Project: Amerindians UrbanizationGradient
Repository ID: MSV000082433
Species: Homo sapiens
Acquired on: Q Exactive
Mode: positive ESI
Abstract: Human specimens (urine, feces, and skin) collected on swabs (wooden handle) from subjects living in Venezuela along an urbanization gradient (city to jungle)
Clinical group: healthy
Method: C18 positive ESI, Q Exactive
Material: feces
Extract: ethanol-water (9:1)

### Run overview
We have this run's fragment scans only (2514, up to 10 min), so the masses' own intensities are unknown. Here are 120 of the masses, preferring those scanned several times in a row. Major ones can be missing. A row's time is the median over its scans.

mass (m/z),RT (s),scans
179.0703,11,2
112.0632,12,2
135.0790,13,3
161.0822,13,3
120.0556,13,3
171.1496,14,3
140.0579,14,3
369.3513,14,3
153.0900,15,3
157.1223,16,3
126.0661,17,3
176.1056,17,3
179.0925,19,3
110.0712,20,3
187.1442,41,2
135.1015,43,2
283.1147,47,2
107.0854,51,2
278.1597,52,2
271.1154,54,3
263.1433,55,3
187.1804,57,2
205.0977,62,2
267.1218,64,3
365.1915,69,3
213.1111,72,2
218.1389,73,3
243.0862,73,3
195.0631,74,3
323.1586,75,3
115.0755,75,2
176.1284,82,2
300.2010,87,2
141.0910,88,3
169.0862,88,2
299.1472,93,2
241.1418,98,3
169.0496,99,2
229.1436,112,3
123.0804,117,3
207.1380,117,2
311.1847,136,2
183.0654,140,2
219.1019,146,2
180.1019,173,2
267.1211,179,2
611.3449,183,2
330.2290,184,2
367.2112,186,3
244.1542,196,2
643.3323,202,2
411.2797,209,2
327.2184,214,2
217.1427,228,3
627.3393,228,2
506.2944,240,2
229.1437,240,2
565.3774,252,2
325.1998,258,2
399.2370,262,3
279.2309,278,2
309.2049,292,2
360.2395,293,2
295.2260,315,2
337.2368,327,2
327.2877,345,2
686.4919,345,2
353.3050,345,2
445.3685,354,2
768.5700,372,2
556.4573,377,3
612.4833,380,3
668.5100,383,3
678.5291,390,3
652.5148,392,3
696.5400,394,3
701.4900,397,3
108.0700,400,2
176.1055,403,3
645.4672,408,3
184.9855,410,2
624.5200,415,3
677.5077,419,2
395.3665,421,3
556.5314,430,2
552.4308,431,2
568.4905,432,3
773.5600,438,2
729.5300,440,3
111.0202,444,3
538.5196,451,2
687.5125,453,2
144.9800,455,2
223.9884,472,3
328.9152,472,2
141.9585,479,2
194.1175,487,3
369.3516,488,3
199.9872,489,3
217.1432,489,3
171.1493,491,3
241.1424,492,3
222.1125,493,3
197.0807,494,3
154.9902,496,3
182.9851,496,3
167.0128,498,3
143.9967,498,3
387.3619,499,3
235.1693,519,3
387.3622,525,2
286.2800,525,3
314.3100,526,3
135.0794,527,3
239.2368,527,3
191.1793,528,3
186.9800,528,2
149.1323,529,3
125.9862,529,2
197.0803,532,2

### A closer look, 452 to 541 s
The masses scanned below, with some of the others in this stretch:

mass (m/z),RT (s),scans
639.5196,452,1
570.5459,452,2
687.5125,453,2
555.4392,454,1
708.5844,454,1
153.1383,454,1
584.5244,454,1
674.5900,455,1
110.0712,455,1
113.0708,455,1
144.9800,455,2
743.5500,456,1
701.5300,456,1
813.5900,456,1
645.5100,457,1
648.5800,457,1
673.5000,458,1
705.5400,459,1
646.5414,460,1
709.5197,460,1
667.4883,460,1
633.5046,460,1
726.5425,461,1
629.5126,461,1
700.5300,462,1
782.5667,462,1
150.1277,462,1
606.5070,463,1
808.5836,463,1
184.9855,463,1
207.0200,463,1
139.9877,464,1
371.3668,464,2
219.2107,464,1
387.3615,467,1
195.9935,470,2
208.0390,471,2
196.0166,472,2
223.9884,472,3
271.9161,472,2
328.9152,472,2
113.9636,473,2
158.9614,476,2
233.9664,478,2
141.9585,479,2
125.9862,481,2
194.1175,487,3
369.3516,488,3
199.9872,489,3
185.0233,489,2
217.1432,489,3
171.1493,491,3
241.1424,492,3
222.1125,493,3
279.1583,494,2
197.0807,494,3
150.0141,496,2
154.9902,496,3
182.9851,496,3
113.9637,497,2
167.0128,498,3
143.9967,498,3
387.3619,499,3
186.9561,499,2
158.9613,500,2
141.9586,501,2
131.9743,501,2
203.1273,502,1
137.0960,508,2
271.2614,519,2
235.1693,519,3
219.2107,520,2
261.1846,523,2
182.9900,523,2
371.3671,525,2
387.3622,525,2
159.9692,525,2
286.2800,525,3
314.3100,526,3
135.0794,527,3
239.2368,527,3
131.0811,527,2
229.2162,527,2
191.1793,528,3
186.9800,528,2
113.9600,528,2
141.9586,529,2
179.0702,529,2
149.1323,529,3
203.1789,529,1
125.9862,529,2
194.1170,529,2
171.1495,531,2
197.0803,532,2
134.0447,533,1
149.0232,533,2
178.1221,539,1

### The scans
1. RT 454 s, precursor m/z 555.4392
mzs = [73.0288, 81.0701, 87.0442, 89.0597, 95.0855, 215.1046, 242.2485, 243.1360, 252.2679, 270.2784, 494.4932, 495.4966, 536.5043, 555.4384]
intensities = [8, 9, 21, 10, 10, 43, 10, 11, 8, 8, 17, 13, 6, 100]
Small ions: 95.0855 C7H11+, 89.0597 C4H9O2+, 87.0442 C4H7O2+, 81.0701 C6H9+, 73.0288 C3H5O2+. Possible markers: 89.0597 (polyethylene glycol unit). Formula: undetermined. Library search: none.

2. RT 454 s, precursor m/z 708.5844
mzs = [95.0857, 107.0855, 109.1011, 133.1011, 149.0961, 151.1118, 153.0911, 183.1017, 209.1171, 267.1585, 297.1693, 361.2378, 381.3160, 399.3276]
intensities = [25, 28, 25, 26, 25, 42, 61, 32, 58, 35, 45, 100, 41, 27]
Small ions: 109.1011 C8H13+, 107.0855 C8H11+, 95.0857 C7H11+. Formula: undetermined. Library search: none.

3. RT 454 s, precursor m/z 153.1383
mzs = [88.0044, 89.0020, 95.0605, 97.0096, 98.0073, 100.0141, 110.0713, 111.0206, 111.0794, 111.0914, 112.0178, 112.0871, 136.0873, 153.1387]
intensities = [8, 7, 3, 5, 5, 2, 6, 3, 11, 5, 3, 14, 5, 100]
Composition C9H17N2+; not identified further. This scan alone may not settle the call.

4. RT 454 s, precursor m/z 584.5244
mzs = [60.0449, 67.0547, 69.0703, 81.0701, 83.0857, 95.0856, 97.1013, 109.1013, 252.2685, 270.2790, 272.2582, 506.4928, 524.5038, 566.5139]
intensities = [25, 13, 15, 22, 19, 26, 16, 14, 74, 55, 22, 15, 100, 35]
C35H70NO5+; most likely C35H69NO5 as [M+H]+. No structure assigned. Confidence 0.99.
Assigned peaks: m/z 566.5139 C35H68NO4+ (H2O lost) | m/z 524.5038 C33H66NO3+ (C2H4O2 lost) | m/z 506.4928 C33H64NO2+ (C2H6O3 lost) | m/z 272.2582 C16H34NO2+ | m/z 270.2790 C17H36NO+ | m/z 252.2685 C17H34N+ | m/z 109.1013 C8H13+ | m/z 97.1013 C7H13+ | m/z 95.0856 C7H11+ | m/z 83.0857 C6H11+ | m/z 81.0701 C6H9+ | m/z 69.0703 C5H9+ | m/z 67.0547 C5H7+ | m/z 60.0449 C2H6NO+

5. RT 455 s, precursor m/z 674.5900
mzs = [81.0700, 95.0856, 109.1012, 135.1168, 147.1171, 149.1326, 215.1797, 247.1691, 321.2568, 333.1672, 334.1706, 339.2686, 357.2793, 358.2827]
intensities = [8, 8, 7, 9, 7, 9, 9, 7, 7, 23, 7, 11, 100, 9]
Small ions: 149.1326 C11H17+, 147.1171 C11H15+, 135.1168 C10H15+, 109.1012 C8H13+, 95.0856 C7H11+, 81.0700 C6H9+. Formula: undetermined. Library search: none.

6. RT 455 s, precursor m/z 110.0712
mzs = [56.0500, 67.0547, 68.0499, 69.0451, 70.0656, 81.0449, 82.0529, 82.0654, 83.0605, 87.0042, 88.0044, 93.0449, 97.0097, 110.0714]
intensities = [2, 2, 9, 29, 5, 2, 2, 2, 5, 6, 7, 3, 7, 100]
Composition C5H8N3+; not identified further. Confidence 1.00.
Assigned peaks: m/z 110.0714 precursor | m/z 93.0449 C5H5N2+ (NH3 lost) | m/z 83.0605 C4H7N2+ (HCN lost) | m/z 81.0449 C4H5N2+ (CH3N lost) | m/z 70.0656 C4H8N+ (CN2 lost) | m/z 69.0451 C3H5N2+ (C2H3N lost) | m/z 68.0499 C4H6N+ (CH2N2 lost) | m/z 56.0500 C3H6N+ (C2H2N2 lost)

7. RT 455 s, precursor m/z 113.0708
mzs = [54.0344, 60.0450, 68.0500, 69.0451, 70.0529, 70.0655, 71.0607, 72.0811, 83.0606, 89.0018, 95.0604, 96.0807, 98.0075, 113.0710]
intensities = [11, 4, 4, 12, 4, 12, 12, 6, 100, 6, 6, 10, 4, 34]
C5H9N2O+; most likely C5H8N2O as [M+H]+. No structure assigned. Confidence 0.77.
Assigned peaks: m/z 113.0710 precursor | m/z 95.0604 C5H7N2+ (H2O lost) | m/z 83.0606 C4H7N2+ (CH2O lost) | m/z 71.0607 C3H7N2+ (C2H2O lost) | m/z 70.0655 C4H8N+ (HNCO lost) | m/z 69.0451 C3H5N2+ (C2H4O lost) | m/z 54.0344 C3H4N+ (C2H5NO lost)

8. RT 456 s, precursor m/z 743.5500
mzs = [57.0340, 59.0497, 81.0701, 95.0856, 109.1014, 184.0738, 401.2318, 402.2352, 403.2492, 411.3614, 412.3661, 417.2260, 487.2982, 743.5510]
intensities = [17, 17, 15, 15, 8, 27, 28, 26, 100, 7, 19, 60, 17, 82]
Small ions: 109.1014 C8H13+, 95.0856 C7H11+, 81.0701 C6H9+, 59.0497 C3H7O+, 57.0340 C3H5O+. Formula: undetermined. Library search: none.

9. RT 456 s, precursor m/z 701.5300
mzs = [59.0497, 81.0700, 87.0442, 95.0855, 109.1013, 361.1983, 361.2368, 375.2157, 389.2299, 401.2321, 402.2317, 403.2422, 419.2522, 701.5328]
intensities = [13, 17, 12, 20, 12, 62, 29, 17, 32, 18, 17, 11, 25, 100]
Small ions: 109.1013 C8H13+, 95.0855 C7H11+, 87.0442 C4H7O2+, 81.0700 C6H9+, 59.0497 C3H7O+. Formula: undetermined. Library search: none.

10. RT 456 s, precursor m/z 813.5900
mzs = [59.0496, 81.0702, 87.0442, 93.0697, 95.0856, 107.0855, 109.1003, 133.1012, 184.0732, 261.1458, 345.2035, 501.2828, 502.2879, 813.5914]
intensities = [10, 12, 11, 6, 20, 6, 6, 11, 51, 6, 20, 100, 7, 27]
Small ions: 107.0855 C8H11+, 95.0856 C7H11+, 93.0697 C7H9+, 87.0442 C4H7O2+, 81.0702 C6H9+, 59.0496 C3H7O+. Formula: undetermined. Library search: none.

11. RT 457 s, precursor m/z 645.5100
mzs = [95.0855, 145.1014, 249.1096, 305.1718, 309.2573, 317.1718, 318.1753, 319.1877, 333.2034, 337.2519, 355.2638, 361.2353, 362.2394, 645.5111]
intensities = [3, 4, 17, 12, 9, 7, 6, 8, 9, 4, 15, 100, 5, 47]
Ion formula probably C40H69O6+. This scan alone may not settle the call.

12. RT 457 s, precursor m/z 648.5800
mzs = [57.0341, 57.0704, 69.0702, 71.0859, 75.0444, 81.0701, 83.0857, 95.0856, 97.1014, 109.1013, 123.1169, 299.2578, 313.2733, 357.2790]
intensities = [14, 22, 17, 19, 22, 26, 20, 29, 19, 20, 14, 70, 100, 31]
Small ions: 123.1169 C9H15+, 109.1013 C8H13+, 97.1014 C7H13+, 95.0856 C7H11+, 83.0857 C6H11+, 81.0701 C6H9+, 75.0444 C3H7O2+, 71.0859 C5H11+, 69.0702 C5H9+, 57.0704 C4H9+, 57.0341 C3H5O+. Formula: undetermined. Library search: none.

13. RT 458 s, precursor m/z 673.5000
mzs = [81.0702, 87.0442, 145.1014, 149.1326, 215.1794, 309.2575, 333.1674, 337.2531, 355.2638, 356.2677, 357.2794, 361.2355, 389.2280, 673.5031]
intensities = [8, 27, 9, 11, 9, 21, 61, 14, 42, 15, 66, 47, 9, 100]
Small ions: 149.1326 C11H17+, 145.1014 C11H13+, 87.0442 C4H7O2+, 81.0702 C6H9+. Formula: undetermined. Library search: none.

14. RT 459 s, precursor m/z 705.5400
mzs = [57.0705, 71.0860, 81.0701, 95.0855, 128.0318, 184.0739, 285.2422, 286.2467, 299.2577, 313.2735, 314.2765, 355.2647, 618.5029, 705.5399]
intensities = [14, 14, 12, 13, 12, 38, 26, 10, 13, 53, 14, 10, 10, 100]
Small ions: 95.0855 C7H11+, 81.0701 C6H9+, 71.0860 C5H11+, 57.0705 C4H9+. Formula: undetermined. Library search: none.

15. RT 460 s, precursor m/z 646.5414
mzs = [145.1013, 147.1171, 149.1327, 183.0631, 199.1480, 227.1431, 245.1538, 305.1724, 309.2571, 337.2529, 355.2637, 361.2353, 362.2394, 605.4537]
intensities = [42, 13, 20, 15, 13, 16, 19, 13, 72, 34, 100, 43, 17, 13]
C40H72NO5+; most likely C40H68O5 as [M+NH4]+. No structure assigned. Confidence 0.97. Likely class: Steroids and steroid derivatives.
Assigned peaks: m/z 355.2637 C24H35O2+ | m/z 337.2529 C24H33O+ | m/z 309.2571 C23H33+ | m/z 245.1538 C16H21O2+ | m/z 227.1431 C16H19O+ | m/z 199.1480 C15H19+ | m/z 149.1327 C11H17+ | m/z 147.1171 C11H15+ | m/z 145.1013 C11H13+
Candidates for C40H68O5 [M+NH4]+, with the chance of each: CCCCCCCCCCCCCCCC(=O)OC1CCC2(C)C(CCC3C2CC(=O)C2(C)C(C(C)CCC(=O)O)CCC32)C1 (in silico): 0.14 | none of these: 0.86

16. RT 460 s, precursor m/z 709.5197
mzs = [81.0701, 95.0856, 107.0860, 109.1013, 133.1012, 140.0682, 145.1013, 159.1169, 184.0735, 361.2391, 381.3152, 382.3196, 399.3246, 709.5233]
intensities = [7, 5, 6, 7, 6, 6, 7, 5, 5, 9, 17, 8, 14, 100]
Small ions: 159.1169 C12H15+, 145.1013 C11H13+, 109.1013 C8H13+, 107.0860 C8H11+, 95.0856 C7H11+, 81.0701 C6H9+. Formula: undetermined. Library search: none.

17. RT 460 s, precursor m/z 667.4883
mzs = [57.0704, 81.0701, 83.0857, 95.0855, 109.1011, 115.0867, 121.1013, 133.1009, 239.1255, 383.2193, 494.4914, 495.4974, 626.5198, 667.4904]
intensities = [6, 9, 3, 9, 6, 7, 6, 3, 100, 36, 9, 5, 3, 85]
Small ions: 115.0867 C5H11N2O+, 109.1011 C8H13+, 95.0855 C7H11+, 81.0701 C6H9+, 57.0704 C4H9+. Formula: undetermined. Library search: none.

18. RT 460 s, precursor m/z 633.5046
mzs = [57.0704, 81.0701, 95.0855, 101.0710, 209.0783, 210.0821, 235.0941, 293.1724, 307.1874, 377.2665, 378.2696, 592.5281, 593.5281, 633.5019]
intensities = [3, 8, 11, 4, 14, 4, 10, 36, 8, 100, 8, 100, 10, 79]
Small ions: 95.0855 C7H11+, 81.0701 C6H9+. Formula: undetermined. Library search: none.

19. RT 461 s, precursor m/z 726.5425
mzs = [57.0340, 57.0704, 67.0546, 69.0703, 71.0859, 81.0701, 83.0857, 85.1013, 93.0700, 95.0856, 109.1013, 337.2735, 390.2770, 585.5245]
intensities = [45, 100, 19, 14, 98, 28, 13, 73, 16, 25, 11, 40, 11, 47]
Ion formula probably C41H77NO7P+. Confidence 0.50.
Assigned peaks: m/z 585.5245 C39H69O3+ (C2H8NO4P lost) | m/z 390.2770 C20H41NO4P+ | m/z 337.2735 C21H37O3+ | m/z 109.1013 C8H13+ | m/z 95.0856 C7H11+ | m/z 93.0700 C7H9+ | m/z 85.1013 C6H13+ | m/z 83.0857 C6H11+ | m/z 81.0701 C6H9+ | m/z 71.0859 C5H11+ | m/z 69.0703 C5H9+ | m/z 67.0546 C5H7+ | m/z 57.0704 C4H9+ | m/z 57.0340 C3H5O+

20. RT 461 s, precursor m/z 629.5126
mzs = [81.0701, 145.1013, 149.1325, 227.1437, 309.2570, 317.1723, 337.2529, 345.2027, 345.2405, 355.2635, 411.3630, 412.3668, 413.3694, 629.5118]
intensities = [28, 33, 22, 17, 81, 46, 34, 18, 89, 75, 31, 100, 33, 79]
Comes out with scan 15, and the two masses fit one molecule, C40H68O5, as [M+NH4]+ there and [M+H]+ here. The ion is then C40H69O5+.
Assigned peaks: m/z 629.5118 precursor | m/z 411.3630 C29H47O+ | m/z 355.2635 C24H35O2+ | m/z 337.2529 C24H33O+ | m/z 309.2570 C23H33+ | m/z 227.1437 C16H19O+ | m/z 149.1325 C11H17+ | m/z 145.1013 C11H13+ | m/z 81.0701 C6H9+

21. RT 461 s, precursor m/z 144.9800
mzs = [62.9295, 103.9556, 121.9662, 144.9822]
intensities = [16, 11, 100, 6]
Reads as inorganic or metal-containing ion. This scan alone may not settle the call. Confidence 0.78.

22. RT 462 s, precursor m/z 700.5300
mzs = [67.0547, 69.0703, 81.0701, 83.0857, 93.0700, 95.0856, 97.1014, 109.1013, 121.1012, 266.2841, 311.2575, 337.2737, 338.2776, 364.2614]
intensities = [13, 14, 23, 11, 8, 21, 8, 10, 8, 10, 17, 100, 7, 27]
Composition C39H75NO7P+; not identified further. Confidence 1.00.
Assigned peaks: m/z 364.2614 C18H39NO4P+ | m/z 337.2737 C21H37O3+ | m/z 311.2575 C19H35O3+ | m/z 266.2841 C18H36N+ | m/z 109.1013 C8H13+ | m/z 97.1014 C7H13+ | m/z 95.0856 C7H11+ | m/z 93.0700 C7H9+ | m/z 83.0857 C6H11+ | m/z 81.0701 C6H9+ | m/z 69.0703 C5H9+ | m/z 67.0547 C5H7+

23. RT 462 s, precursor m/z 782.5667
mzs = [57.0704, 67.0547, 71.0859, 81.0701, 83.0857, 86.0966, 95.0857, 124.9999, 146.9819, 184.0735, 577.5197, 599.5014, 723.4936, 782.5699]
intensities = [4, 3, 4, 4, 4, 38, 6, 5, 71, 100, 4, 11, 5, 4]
Composition C42H82NNaO8P+; not identified further. Confidence 0.95.
Assigned peaks: m/z 782.5699 precursor | m/z 723.4936 C39H73NaO8P+ (C3H9N lost) | m/z 146.9819 C2H5NaO4P+ | m/z 95.0857 C7H11+ | m/z 86.0966 C5H12N+ | m/z 81.0701 C6H9+ | m/z 57.0704 C4H9+

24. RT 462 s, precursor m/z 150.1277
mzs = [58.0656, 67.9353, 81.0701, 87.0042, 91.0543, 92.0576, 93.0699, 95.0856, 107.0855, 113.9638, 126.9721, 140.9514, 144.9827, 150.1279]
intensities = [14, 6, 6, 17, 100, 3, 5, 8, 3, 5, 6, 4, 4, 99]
[M]+ of C10H16N; best candidate, uncertain: Benzyltrimethylammonium, C[N+](C)(C)Cc1ccccc1. Confidence 0.69.
Assigned peaks: m/z 150.1279 precursor | m/z 95.0856 C7H11+ (C3H5N lost) | m/z 93.0699 C7H9+ (C3H7N lost) | m/z 91.0543 C7H7+ (C3H9N lost) | m/z 81.0701 C6H9+ (C4H7N lost) | m/z 58.0656 C3H8N+ (C7H8 lost)
Candidates for C10H16N [M]+, with the chance of each: Benzyltrimethylammonium, C[N+](C)(C)Cc1ccccc1: 0.69 | none of these: 0.31

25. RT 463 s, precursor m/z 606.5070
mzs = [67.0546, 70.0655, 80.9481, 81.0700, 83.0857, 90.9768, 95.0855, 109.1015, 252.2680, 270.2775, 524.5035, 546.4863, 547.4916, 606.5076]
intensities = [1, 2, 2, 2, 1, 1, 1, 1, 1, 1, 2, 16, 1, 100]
Ion formula probably C37H68NO5+. This scan alone may not settle the call. Confidence 0.75.
Assigned peaks: m/z 606.5076 precursor | m/z 546.4863 C35H64NO3+ (C2H4O2 lost) | m/z 524.5035 C33H66NO3+ (C4H2O2 lost) | m/z 252.2680 C17H34N+ | m/z 109.1015 C8H13+ | m/z 95.0855 C7H11+ | m/z 83.0857 C6H11+ | m/z 81.0700 C6H9+ | m/z 70.0655 C4H8N+ | m/z 67.0546 C5H7+

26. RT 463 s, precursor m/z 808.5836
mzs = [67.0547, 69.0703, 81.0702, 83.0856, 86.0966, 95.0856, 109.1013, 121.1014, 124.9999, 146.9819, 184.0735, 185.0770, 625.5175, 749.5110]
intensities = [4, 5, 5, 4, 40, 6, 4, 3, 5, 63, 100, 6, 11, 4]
Ion formula probably C44H84NNaO8P+. Confidence 0.52.
Assigned peaks: m/z 146.9819 C2H5NaO4P+ | m/z 95.0856 C7H11+ | m/z 86.0966 C5H12N+ | m/z 83.0856 C6H11+ | m/z 81.0702 C6H9+ | m/z 69.0703 C5H9+

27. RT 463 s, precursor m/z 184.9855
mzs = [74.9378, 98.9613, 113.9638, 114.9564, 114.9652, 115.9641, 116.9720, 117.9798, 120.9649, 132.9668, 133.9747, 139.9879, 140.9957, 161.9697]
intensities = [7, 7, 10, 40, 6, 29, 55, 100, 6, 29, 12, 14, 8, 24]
Reads as inorganic or metal-containing ion. Confidence 0.80.

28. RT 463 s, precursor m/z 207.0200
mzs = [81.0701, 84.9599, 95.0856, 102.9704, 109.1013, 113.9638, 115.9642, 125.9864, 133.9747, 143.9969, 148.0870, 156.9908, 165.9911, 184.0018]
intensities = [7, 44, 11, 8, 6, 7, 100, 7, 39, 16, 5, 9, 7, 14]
Reads as inorganic or metal-containing ion. Confidence 0.80.

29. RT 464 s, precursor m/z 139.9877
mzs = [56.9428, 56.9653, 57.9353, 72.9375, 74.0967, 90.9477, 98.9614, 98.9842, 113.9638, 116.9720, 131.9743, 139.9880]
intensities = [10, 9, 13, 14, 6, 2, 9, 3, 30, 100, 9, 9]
Reads as inorganic or metal-containing ion. Confidence 0.80.

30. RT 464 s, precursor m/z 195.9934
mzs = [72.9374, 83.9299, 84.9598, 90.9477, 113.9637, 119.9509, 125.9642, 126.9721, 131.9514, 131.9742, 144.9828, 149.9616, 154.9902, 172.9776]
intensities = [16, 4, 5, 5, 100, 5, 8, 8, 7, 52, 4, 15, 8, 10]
Reads as inorganic or metal-containing ion. Confidence 0.80.

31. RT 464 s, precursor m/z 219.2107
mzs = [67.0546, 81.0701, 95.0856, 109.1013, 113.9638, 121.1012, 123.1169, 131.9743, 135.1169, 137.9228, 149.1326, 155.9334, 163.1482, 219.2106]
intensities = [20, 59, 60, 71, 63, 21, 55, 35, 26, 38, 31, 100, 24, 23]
Composition C16H27+; not identified further. Confidence 0.94.
Assigned peaks: m/z 219.2106 precursor | m/z 163.1482 C12H19+ (C4H8 lost) | m/z 149.1326 C11H17+ (C5H10 lost) | m/z 135.1169 C10H15+ (C6H12 lost) | m/z 123.1169 C9H15+ (C7H12 lost) | m/z 109.1013 C8H13+ (C8H14 lost) | m/z 95.0856 C7H11+ (C9H16 lost) | m/z 81.0701 C6H9+ (C10H18 lost) | m/z 67.0546 C5H7+ (C11H20 lost)

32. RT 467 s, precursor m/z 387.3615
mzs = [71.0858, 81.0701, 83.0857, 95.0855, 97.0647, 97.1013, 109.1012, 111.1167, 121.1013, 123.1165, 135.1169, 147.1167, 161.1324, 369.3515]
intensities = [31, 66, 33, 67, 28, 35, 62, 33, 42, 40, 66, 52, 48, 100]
C27H47O+; most likely C27H46O as [M+H]+. No structure assigned. Confidence 0.95.
Assigned peaks: m/z 369.3515 C27H45+ (H2O lost) | m/z 161.1324 C12H17+ | m/z 147.1167 C11H15+ | m/z 135.1169 C10H15+ | m/z 123.1165 C9H15+ | m/z 111.1167 C8H15+ | m/z 109.1012 C8H13+ | m/z 97.1013 C7H13+ | m/z 97.0647 C6H9O+ | m/z 95.0855 C7H11+ | m/z 83.0857 C6H11+ | m/z 81.0701 C6H9+ | m/z 71.0858 C5H11+
Candidates for C27H46O [M+H]+, with the chance of each: Cholestan-3-One, CC(C)CCCC(C)C1CCC2C3CCC4CC(=O)CCC4(C)C3CCC12C: 0.15 | CC(C)CCCC(C)C1CCC2C3CCC4CC(O)CCC45CC35CCC12C: 0.05 | none of these: 0.80

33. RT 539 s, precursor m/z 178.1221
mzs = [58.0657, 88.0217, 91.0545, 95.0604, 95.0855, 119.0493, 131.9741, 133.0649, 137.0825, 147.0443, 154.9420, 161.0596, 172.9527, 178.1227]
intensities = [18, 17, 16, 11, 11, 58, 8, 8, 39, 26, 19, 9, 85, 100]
Ion formula probably C11H16NO+. The call may need more than this one scan.

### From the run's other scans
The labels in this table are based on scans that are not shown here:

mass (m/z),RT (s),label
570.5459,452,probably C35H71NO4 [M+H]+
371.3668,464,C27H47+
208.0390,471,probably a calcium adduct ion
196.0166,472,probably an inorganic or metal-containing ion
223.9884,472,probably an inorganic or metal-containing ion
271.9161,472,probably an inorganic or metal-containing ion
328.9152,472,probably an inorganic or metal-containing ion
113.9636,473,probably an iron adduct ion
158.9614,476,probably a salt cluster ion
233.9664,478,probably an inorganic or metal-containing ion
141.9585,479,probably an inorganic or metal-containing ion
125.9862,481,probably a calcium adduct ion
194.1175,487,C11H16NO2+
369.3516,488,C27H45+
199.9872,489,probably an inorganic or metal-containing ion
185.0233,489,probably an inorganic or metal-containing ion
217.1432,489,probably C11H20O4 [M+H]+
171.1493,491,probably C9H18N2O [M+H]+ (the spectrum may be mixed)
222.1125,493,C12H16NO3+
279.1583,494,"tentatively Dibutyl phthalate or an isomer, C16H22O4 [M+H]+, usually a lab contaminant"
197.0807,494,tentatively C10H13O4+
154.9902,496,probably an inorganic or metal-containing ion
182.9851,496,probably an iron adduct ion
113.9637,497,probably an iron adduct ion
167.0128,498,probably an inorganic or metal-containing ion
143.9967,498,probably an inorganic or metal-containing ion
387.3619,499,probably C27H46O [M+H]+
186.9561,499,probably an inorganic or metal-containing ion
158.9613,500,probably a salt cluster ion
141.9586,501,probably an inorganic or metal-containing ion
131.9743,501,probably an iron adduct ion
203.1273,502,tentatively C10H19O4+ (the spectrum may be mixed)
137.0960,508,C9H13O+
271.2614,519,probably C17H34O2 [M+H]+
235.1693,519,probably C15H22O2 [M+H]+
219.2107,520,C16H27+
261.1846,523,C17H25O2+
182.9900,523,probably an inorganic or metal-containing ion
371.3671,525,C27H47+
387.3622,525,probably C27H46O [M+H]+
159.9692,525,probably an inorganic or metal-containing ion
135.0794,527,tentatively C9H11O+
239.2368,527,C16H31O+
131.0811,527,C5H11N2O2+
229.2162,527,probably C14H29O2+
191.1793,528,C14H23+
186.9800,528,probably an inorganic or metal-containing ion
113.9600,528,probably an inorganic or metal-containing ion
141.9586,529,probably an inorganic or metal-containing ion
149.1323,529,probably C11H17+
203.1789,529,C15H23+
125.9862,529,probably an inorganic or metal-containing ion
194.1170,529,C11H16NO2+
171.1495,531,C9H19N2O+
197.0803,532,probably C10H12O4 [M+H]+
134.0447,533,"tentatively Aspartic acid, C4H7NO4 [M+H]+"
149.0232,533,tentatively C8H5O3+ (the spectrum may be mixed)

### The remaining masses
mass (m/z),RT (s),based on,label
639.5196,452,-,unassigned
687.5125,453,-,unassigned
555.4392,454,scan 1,unassigned
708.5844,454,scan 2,unassigned
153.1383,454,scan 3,probably C9H17N2+
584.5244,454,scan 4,probably C35H69NO5 [M+H]+
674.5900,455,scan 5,unassigned
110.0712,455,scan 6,C5H8N3+
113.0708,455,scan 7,probably C5H8N2O [M+H]+
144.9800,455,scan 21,probably an inorganic or metal-containing ion
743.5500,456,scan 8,unassigned
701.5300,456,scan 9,unassigned
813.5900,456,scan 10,unassigned
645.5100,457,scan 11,tentatively C40H69O6+
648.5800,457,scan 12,unassigned
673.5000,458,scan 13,unassigned
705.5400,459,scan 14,unassigned
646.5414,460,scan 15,probably C40H68O5 [M+NH4]+
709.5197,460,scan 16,unassigned
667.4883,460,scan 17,unassigned
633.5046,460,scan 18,unassigned
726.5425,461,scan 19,tentatively C41H77NO7P+
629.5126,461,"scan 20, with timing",probably [M+H]+ of the molecule that gives 646.5414 (C40H68O5)
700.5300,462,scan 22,C39H75NO7P+
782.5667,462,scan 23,C42H82NNaO8P+
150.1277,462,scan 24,"tentatively Benzyltrimethylammonium, C10H16N [M]+, usually a lab contaminant"
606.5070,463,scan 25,tentatively C37H68NO5+
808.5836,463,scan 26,tentatively C44H84NNaO8P+
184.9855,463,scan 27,probably an inorganic or metal-containing ion
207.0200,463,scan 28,probably an inorganic or metal-containing ion
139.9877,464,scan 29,probably an inorganic or metal-containing ion
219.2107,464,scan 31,C16H27+
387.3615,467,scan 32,probably C27H46O [M+H]+
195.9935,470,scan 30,probably an inorganic or metal-containing ion
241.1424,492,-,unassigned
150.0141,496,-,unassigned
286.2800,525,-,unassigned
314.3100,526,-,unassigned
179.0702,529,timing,probably [M+H-H2O]+ of the molecule that gives 197.0803 (C10H12O4)
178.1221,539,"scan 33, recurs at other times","tentatively C11H16NO+ (perhaps background, or a peak's tail)"

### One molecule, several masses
- At 460 s, 2 masses probably come from one molecule, C40H68O5: 646.5414 [M+NH4]+ and 629.5126 [M+H]+.
- At 532 s, 2 masses probably come from one molecule, C10H12O4: 197.0803 [M+H]+ and 179.0702 [M+H-H2O]+.